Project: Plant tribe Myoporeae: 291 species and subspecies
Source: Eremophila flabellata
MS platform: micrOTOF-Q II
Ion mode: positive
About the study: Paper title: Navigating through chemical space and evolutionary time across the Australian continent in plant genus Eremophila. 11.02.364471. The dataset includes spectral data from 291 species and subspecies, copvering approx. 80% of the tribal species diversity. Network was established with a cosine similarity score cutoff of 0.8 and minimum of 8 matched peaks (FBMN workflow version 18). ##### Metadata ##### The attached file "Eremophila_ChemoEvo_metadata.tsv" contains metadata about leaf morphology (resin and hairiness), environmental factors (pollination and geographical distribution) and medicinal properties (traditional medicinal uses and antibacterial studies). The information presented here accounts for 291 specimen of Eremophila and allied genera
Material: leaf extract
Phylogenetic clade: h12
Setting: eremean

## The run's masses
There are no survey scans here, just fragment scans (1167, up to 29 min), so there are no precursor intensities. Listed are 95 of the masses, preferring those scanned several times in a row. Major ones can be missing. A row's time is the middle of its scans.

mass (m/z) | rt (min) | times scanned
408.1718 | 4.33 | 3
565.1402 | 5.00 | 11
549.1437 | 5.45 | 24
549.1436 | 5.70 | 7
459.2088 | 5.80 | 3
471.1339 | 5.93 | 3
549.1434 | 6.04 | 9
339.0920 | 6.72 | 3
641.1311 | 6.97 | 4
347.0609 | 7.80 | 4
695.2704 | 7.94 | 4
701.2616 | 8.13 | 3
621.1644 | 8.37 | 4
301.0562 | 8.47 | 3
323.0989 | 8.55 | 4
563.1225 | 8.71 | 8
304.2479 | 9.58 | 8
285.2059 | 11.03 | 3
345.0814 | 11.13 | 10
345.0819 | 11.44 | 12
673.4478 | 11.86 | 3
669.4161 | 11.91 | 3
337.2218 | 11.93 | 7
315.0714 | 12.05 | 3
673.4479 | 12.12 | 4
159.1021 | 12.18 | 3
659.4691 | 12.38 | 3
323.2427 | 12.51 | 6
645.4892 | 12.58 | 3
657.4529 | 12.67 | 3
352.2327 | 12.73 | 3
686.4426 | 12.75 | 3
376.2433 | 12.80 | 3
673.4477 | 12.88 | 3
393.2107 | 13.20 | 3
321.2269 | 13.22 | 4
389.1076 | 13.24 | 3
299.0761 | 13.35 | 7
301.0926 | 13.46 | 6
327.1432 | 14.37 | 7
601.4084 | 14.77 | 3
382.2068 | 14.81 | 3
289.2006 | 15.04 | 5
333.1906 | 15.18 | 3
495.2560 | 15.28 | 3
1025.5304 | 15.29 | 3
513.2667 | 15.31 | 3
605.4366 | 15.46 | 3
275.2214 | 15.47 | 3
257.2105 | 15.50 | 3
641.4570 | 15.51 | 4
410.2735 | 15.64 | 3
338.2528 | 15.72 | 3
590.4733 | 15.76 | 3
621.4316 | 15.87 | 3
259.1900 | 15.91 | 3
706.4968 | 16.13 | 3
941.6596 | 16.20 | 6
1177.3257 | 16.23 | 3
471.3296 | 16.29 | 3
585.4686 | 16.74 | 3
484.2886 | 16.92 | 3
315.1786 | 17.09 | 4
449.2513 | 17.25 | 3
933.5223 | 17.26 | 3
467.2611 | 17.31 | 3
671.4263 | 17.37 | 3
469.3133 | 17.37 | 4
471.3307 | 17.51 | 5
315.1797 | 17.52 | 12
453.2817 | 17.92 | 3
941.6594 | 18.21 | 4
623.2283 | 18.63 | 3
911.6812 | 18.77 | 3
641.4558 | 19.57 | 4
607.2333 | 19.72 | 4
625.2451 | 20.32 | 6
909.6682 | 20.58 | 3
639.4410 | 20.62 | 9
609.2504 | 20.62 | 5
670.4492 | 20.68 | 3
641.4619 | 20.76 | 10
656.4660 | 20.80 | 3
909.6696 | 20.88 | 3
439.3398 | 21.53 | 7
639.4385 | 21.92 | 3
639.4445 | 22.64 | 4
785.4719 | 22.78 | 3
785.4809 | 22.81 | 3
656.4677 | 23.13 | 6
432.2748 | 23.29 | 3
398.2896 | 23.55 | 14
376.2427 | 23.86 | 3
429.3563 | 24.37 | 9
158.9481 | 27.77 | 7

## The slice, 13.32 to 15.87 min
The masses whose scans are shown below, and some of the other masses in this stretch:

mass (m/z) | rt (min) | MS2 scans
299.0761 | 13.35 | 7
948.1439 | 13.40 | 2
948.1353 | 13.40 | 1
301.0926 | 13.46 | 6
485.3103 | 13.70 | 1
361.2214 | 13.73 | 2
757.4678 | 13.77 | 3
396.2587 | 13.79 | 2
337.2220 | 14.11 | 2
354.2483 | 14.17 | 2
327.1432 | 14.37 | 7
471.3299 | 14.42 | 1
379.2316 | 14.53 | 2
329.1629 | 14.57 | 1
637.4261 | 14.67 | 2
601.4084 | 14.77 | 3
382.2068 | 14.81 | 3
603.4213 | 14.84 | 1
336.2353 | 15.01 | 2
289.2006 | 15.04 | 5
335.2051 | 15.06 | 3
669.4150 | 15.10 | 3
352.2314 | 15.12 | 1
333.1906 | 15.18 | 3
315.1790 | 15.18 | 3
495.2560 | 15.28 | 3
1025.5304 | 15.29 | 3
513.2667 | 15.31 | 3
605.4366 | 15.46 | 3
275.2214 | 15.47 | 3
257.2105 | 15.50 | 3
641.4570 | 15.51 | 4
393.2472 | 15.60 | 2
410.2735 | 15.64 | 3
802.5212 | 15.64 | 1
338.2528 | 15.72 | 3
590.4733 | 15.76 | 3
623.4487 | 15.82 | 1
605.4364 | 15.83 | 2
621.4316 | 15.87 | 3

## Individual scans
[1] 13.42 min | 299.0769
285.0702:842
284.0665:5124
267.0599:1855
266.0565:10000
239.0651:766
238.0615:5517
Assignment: Reads as metal adduct ion. (p = 0.77)

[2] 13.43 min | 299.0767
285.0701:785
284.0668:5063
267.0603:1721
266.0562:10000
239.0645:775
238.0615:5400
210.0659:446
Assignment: Reads as metal adduct ion. (p = 0.77)

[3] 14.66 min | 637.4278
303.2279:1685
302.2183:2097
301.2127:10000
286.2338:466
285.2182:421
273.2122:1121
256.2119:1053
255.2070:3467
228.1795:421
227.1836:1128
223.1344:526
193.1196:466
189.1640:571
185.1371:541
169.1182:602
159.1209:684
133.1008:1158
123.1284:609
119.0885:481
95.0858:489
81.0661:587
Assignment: Tentative composition C36H61O9+. A better scan would help confirm this. (p = 0.72).
Peak formulas, by exact mass: 303.2279 C20H31O2+ | 301.2127 C20H29O2+ | 285.2182 C20H29O+ | 223.1344 C13H19O3+ | 189.1640 C14H21+ | 133.1008 C10H13+ | 95.0858 C7H11+

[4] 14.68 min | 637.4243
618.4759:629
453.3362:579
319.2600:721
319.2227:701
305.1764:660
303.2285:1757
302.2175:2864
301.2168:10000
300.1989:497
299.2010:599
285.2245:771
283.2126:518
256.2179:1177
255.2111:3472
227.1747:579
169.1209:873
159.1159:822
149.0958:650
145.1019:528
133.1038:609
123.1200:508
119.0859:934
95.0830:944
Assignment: Tentative composition C36H61O9+. A better scan would help confirm this. (p = 0.67).
Peak formulas, by exact mass: 319.2600 C21H35O2+ | 319.2227 C20H31O3+ | 305.1764 C18H25O4+ | 303.2285 C20H31O2+ | 301.2168 C20H29O2+ | 299.2010 C20H27O2+ | 255.2111 C19H27+ | 169.1209 C10H17O2+ | 159.1159 C12H15+ | 149.0958 C10H13O+ | 119.0859 C9H11+

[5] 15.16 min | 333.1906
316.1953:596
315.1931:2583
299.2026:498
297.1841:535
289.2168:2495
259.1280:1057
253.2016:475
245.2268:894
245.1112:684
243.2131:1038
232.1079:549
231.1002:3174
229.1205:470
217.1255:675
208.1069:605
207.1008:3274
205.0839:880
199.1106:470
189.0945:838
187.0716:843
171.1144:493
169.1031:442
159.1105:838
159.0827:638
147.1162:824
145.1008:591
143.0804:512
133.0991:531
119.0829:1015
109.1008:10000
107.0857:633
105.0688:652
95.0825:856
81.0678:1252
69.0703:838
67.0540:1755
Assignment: Likely calcium adduct ion: CaC15H33O5+. (p = 0.53)

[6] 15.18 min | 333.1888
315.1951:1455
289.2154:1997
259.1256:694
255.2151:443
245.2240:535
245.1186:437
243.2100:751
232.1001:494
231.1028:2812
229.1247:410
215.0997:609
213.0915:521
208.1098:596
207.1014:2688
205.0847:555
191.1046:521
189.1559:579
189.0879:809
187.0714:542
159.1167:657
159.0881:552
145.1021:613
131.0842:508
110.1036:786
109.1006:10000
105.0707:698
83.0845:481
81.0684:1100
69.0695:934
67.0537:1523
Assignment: Likely calcium adduct ion: CaC15H33O5+. (p = 0.53)

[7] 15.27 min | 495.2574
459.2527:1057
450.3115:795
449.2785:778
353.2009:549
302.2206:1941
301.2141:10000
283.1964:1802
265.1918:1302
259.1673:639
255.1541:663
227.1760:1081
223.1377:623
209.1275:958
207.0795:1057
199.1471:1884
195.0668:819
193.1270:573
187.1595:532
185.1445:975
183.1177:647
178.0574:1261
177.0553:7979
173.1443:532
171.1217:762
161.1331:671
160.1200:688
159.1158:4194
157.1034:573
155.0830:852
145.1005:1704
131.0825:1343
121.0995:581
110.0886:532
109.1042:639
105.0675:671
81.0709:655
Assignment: Tentative composition C26H39O9+. (p = 0.84).
Peak formulas, by exact mass: 301.2141 C20H29O2+ (loss of C6H10O7) | 265.1918 C20H25+ | 259.1673 C17H23O2+ | 207.0795 C15H11O+ | 199.1471 C15H19+ | 195.0668 C10H11O4+ | 183.1177 C14H15+ | 177.0553 C10H9O3+ | 161.1331 C12H17+ | 159.1158 C12H15+ | 121.0995 C9H13+ | 81.0709 C6H9+

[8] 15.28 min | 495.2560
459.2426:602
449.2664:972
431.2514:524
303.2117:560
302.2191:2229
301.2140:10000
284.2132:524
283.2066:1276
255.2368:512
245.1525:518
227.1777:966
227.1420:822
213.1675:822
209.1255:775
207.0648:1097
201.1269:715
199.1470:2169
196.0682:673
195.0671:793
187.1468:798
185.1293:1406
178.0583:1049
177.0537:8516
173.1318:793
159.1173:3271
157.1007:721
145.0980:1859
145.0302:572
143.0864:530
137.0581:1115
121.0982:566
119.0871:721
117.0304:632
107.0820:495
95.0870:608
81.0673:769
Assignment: Tentative composition C26H39O9+. (p = 0.58).
Peak formulas, by exact mass: 459.2426 C26H35O7+ (loss of 2 H2O) | 303.2117 C23H27+ | 301.2140 C20H29O2+ (loss of C6H10O7) | 283.2066 C20H27O+ | 245.1525 C16H21O2+ | 227.1777 C17H23+ | 227.1420 C16H19O+ | 207.0648 C11H11O4+ | 201.1269 C14H17O+ | 199.1470 C15H19+ | 195.0671 C10H11O4+ | 187.1468 C14H19+ | 177.0537 C10H9O3+ | 173.1318 C13H17+ | 159.1173 C12H15+ | 157.1007 C12H13+ | 145.0302 C9H5O2+ | 143.0864 C11H11+ | 137.0581 C8H9O2+ | 119.0871 C9H11+ | 95.0870 C7H11+

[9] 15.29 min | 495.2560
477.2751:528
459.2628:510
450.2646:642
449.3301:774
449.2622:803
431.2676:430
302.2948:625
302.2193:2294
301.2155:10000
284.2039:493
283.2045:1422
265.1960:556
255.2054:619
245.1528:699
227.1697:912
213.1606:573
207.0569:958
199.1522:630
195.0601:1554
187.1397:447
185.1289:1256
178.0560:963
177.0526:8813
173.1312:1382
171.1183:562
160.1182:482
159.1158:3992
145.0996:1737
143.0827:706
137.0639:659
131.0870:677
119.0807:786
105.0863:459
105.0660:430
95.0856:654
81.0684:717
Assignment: Tentative composition C26H39O9+. (p = 0.60).
Peak formulas, by exact mass: 301.2155 C20H29O2+ (loss of C6H10O7) | 283.2045 C20H27O+ | 265.1960 C20H25+ | 245.1528 C16H21O2+ | 177.0526 C10H9O3+ | 173.1312 C13H17+ | 171.1183 C13H15+ | 159.1158 C12H15+ | 131.0870 C10H11+ | 95.0856 C7H11+ | 81.0684 C6H9+

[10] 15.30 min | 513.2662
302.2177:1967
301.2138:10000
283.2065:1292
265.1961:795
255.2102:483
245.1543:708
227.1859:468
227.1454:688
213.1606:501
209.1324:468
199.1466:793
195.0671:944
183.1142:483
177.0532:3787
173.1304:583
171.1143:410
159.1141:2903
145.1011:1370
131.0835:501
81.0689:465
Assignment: Tentative composition C26H41O10+. (p = 0.65).
Peak formulas, by exact mass: 301.2138 C20H29O2+ | 283.2065 C20H27O+ | 265.1961 C20H25+ | 255.2102 C19H27+ | 245.1543 C16H21O2+ | 227.1454 C16H19O+ | 209.1324 C16H17+ | 199.1466 C15H19+ | 195.0671 C10H11O4+ | 177.0532 C10H9O3+ | 173.1304 C13H17+ | 81.0689 C6H9+

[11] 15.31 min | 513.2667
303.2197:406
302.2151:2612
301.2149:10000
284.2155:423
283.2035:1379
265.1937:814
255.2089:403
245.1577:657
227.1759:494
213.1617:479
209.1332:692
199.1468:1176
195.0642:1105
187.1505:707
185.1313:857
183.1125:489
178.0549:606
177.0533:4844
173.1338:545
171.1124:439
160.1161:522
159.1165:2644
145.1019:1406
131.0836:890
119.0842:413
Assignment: Tentative composition C26H41O10+. (p = 0.65).
Peak formulas, by exact mass: 301.2149 C20H29O2+ | 283.2035 C20H27O+ | 265.1937 C20H25+ | 255.2089 C19H27+ | 213.1617 C16H21+ | 209.1332 C16H17+ | 199.1468 C15H19+ | 195.0642 C10H11O4+ | 185.1313 C14H17+ | 177.0533 C10H9O3+ | 173.1338 C13H17+ | 159.1165 C12H15+ | 131.0836 C10H11+ | 119.0842 C9H11+

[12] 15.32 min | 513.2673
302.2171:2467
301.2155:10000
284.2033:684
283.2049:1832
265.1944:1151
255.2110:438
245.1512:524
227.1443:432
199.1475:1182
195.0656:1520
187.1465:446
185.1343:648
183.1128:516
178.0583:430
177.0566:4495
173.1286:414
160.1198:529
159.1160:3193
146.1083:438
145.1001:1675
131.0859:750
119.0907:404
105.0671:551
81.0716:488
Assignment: Tentative composition C26H41O10+. (p = 0.65).
Peak formulas, by exact mass: 301.2155 C20H29O2+ | 283.2049 C20H27O+ | 265.1944 C20H25+ | 255.2110 C19H27+ | 245.1512 C16H21O2+ | 227.1443 C16H19O+ | 199.1475 C15H19+ | 195.0656 C10H11O4+ | 187.1465 C14H19+ | 185.1343 C14H17+ | 159.1160 C12H15+ | 131.0859 C10H11+ | 81.0716 C6H9+

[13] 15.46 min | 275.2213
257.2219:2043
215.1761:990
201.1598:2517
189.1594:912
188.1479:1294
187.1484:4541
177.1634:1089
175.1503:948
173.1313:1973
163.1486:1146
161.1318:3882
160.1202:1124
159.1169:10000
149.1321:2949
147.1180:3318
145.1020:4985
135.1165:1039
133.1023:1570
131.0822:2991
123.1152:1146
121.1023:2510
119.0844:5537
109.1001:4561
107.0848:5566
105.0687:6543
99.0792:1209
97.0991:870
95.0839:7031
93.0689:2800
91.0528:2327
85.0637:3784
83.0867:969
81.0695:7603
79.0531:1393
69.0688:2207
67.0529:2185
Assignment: Tentative composition C15H31O4+. This ion alone may not settle the call. (p = 0.65).
Peak formulas, by exact mass: 187.1484 C14H19+ | 177.1634 C13H21+ | 173.1313 C13H17+ | 163.1486 C12H19+ | 161.1318 C12H17+ | 159.1169 C12H15+ | 149.1321 C11H17+ | 147.1180 C11H15+ | 135.1165 C10H15+ | 133.1023 C10H13+ | 123.1152 C9H15+ | 121.1023 C9H13+ | 119.0844 C9H11+ | 109.1001 C8H13+ | 107.0848 C8H11+ | 105.0687 C8H9+ | 99.0792 C6H11O+ (loss of C9H20O3) | 95.0839 C7H11+ | 93.0689 C7H9+ | 91.0528 C7H7+ | 85.0637 C5H9O+ (loss of C10H22O3) | 83.0867 C6H11+ (loss of C9H20O4) | 81.0695 C6H9+ | 79.0531 C6H7+ | 69.0688 C5H9+ | 67.0529 C5H7+

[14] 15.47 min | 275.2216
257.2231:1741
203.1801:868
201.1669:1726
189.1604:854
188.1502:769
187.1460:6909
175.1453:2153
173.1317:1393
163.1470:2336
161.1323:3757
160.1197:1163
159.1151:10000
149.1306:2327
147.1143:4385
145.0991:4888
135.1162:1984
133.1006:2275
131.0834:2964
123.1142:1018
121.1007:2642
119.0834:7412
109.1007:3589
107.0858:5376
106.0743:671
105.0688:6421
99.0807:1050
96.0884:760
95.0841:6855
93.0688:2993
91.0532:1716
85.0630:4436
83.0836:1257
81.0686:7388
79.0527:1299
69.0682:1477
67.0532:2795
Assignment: Tentative composition C15H31O4+. This ion alone may not settle the call. (p = 0.62).
Peak formulas, by exact mass: 203.1801 C15H23+ | 187.1460 C14H19+ | 173.1317 C13H17+ | 163.1470 C12H19+ | 161.1323 C12H17+ | 159.1151 C12H15+ | 149.1306 C11H17+ | 135.1162 C10H15+ | 133.1006 C10H13+ | 121.1007 C9H13+ | 109.1007 C8H13+ | 107.0858 C8H11+ | 105.0688 C8H9+ | 99.0807 C6H11O+ (loss of C9H20O3) | 95.0841 C7H11+ | 93.0688 C7H9+ | 91.0532 C7H7+ | 85.0630 C5H9O+ (loss of C10H22O3) | 83.0836 C6H11+ (loss of C9H20O4) | 81.0686 C6H9+ | 79.0527 C6H7+ | 69.0682 C5H9+ | 67.0532 C5H7+

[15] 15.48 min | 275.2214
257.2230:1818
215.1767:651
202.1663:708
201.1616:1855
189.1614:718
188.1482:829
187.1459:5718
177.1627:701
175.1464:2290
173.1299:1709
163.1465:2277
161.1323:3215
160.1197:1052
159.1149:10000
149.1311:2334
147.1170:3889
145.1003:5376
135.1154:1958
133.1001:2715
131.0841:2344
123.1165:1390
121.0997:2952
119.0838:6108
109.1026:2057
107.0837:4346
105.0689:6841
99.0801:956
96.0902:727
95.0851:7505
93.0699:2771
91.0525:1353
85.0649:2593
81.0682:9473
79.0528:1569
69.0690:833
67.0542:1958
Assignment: Tentative composition C15H31O4+. This ion alone may not settle the call. (p = 0.60).
Peak formulas, by exact mass: 189.1614 C14H21+ | 187.1459 C14H19+ | 177.1627 C13H21+ | 175.1464 C13H19+ | 163.1465 C12H19+ | 161.1323 C12H17+ | 159.1149 C12H15+ | 149.1311 C11H17+ | 147.1170 C11H15+ | 135.1154 C10H15+ | 133.1001 C10H13+ | 131.0841 C10H11+ | 123.1165 C9H15+ | 121.0997 C9H13+ | 119.0838 C9H11+ | 109.1026 C8H13+ | 107.0837 C8H11+ | 105.0689 C8H9+ | 99.0801 C6H11O+ (loss of C9H20O3) | 95.0851 C7H11+ | 93.0699 C7H9+ | 91.0525 C7H7+ | 85.0649 C5H9O+ (loss of C10H22O3) | 81.0682 C6H9+ | 79.0528 C6H7+ | 69.0690 C5H9+ | 67.0542 C5H7+

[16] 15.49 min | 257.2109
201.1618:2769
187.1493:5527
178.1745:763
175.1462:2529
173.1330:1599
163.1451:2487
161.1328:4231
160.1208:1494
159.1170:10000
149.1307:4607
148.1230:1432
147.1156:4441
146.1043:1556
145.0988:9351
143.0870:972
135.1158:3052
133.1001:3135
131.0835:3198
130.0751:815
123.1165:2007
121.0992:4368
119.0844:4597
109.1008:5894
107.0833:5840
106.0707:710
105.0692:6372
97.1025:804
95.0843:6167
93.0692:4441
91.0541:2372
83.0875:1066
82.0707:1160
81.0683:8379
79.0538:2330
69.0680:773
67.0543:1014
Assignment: Tentative composition C15H29O3+. (p = 0.70).
Peak formulas, by exact mass: 187.1493 C14H19+ | 175.1462 C13H19+ | 173.1330 C13H17+ | 161.1328 C12H17+ | 159.1170 C12H15+ | 135.1158 C10H15+ | 133.1001 C10H13+ | 131.0835 C10H11+ | 123.1165 C9H15+ (loss of C6H14O3) | 121.0992 C9H13+ | 119.0844 C9H11+ | 109.1008 C8H13+ (loss of C7H16O3) | 105.0692 C8H9+ | 97.1025 C7H13+ (loss of C8H16O3) | 95.0843 C7H11+ (loss of C8H18O3) | 93.0692 C7H9+ | 91.0541 C7H7+ | 81.0683 C6H9+ (loss of C9H20O3) | 79.0538 C6H7+ | 69.0680 C5H9+ (loss of C10H20O3) | 67.0543 C5H7+ (loss of C10H22O3)

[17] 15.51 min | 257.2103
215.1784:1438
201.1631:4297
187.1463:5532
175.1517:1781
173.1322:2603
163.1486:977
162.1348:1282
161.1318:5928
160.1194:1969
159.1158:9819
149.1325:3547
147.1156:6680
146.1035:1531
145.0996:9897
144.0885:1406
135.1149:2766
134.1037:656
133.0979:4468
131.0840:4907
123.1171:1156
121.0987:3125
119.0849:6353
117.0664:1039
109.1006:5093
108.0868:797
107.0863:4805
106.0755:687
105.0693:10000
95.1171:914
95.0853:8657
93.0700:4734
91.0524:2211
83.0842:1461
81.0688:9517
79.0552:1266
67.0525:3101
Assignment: Tentative composition C15H29O3+. (p = 0.70).
Peak formulas, by exact mass: 187.1463 C14H19+ | 173.1322 C13H17+ | 163.1486 C12H19+ | 161.1318 C12H17+ | 159.1158 C12H15+ | 135.1149 C10H15+ | 131.0840 C10H11+ | 123.1171 C9H15+ (loss of C6H14O3) | 119.0849 C9H11+ | 109.1006 C8H13+ (loss of C7H16O3) | 107.0863 C8H11+ | 105.0693 C8H9+ | 95.0853 C7H11+ (loss of C8H18O3) | 93.0700 C7H9+ | 91.0524 C7H7+ | 83.0842 C6H11+ (loss of C9H18O3) | 81.0688 C6H9+ (loss of C9H20O3) | 79.0552 C6H7+ | 67.0525 C5H7+ (loss of C10H22O3)

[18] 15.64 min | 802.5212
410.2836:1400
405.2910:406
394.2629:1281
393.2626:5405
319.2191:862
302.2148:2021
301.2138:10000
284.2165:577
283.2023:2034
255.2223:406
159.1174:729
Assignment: Tentative composition C42H77NO11P+.
Peak formulas, by exact mass: 393.2626 C23H37O5+ | 301.2138 C20H29O2+ | 159.1174 C12H15+

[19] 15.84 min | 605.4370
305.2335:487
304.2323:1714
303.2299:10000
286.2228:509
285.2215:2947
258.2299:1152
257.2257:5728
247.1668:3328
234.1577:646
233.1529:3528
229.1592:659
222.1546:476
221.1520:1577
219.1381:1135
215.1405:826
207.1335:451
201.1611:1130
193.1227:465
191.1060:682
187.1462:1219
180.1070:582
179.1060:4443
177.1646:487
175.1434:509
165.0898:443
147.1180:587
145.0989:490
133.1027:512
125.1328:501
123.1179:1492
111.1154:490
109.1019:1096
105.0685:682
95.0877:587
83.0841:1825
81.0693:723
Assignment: Tentative composition C36H61O7+. A better scan would help confirm this. (p = 0.67).
Peak formulas, by exact mass: 303.2299 C20H31O2+ | 285.2215 C20H29O+ | 257.2257 C19H29+ | 247.1668 C16H23O2+ | 233.1529 C15H21O2+ | 229.1592 C16H21O+ | 221.1520 C14H21O2+ | 219.1381 C14H19O2+ | 215.1405 C15H19O+ | 193.1227 C12H17O2+ | 191.1060 C12H15O2+ | 187.1462 C14H19+ | 179.1060 C11H15O2+ | 177.1646 C13H21+ | 165.0898 C10H13O2+ | 147.1180 C11H15+ | 133.1027 C10H13+ | 125.1328 C9H17+ | 123.1179 C9H15+ | 111.1154 C8H15+ | 109.1019 C8H13+ | 105.0685 C8H9+ | 83.0841 C6H11+ | 81.0693 C6H9+

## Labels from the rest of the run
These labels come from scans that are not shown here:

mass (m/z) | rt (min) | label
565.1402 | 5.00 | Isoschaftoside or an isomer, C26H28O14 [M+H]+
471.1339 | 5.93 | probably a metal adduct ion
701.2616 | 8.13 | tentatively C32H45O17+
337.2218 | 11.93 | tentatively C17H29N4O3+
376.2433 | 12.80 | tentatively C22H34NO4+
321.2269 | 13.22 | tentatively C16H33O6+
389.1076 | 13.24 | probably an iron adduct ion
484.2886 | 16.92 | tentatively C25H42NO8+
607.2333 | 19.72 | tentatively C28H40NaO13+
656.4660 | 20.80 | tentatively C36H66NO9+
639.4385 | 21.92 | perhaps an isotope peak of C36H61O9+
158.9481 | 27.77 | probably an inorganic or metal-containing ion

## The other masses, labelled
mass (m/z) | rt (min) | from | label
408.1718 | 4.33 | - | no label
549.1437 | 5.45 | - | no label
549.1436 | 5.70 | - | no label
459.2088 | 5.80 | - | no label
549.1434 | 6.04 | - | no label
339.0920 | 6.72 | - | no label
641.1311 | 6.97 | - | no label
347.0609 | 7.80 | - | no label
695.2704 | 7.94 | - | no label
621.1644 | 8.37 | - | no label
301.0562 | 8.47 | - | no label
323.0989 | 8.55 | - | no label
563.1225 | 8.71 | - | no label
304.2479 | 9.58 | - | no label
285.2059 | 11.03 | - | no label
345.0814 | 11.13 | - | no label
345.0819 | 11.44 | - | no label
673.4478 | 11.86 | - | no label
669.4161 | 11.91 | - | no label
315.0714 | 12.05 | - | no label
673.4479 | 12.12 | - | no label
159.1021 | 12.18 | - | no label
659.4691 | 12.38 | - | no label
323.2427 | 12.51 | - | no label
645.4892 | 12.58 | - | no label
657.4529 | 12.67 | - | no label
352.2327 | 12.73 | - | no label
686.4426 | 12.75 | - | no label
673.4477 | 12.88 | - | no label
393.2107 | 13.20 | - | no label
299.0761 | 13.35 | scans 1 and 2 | probably a metal adduct ion
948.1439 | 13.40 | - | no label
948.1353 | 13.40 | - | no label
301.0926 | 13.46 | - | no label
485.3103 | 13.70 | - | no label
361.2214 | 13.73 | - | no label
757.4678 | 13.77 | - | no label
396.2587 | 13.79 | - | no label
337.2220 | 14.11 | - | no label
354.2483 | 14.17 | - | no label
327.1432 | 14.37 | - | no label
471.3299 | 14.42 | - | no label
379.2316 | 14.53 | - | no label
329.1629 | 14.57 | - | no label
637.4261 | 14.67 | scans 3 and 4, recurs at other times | tentatively C36H61O9+ (perhaps background, or a peak's tail)
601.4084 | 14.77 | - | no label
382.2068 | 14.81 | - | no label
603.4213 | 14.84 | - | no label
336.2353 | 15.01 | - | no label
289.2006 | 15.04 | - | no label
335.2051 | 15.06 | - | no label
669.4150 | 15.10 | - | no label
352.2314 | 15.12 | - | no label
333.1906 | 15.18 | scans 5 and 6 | probably a calcium adduct ion
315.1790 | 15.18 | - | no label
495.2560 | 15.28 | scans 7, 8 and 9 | tentatively C26H39O9+
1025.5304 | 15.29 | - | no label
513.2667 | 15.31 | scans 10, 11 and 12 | tentatively C26H41O10+
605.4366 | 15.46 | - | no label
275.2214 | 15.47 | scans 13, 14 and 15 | tentatively C15H31O4+
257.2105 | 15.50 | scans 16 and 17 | tentatively C15H29O3+
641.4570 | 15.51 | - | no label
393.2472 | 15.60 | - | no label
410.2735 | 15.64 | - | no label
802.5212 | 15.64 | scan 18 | tentatively C42H77NO11P+
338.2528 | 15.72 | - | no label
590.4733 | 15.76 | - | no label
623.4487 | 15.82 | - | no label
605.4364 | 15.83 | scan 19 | tentatively C36H61O7+
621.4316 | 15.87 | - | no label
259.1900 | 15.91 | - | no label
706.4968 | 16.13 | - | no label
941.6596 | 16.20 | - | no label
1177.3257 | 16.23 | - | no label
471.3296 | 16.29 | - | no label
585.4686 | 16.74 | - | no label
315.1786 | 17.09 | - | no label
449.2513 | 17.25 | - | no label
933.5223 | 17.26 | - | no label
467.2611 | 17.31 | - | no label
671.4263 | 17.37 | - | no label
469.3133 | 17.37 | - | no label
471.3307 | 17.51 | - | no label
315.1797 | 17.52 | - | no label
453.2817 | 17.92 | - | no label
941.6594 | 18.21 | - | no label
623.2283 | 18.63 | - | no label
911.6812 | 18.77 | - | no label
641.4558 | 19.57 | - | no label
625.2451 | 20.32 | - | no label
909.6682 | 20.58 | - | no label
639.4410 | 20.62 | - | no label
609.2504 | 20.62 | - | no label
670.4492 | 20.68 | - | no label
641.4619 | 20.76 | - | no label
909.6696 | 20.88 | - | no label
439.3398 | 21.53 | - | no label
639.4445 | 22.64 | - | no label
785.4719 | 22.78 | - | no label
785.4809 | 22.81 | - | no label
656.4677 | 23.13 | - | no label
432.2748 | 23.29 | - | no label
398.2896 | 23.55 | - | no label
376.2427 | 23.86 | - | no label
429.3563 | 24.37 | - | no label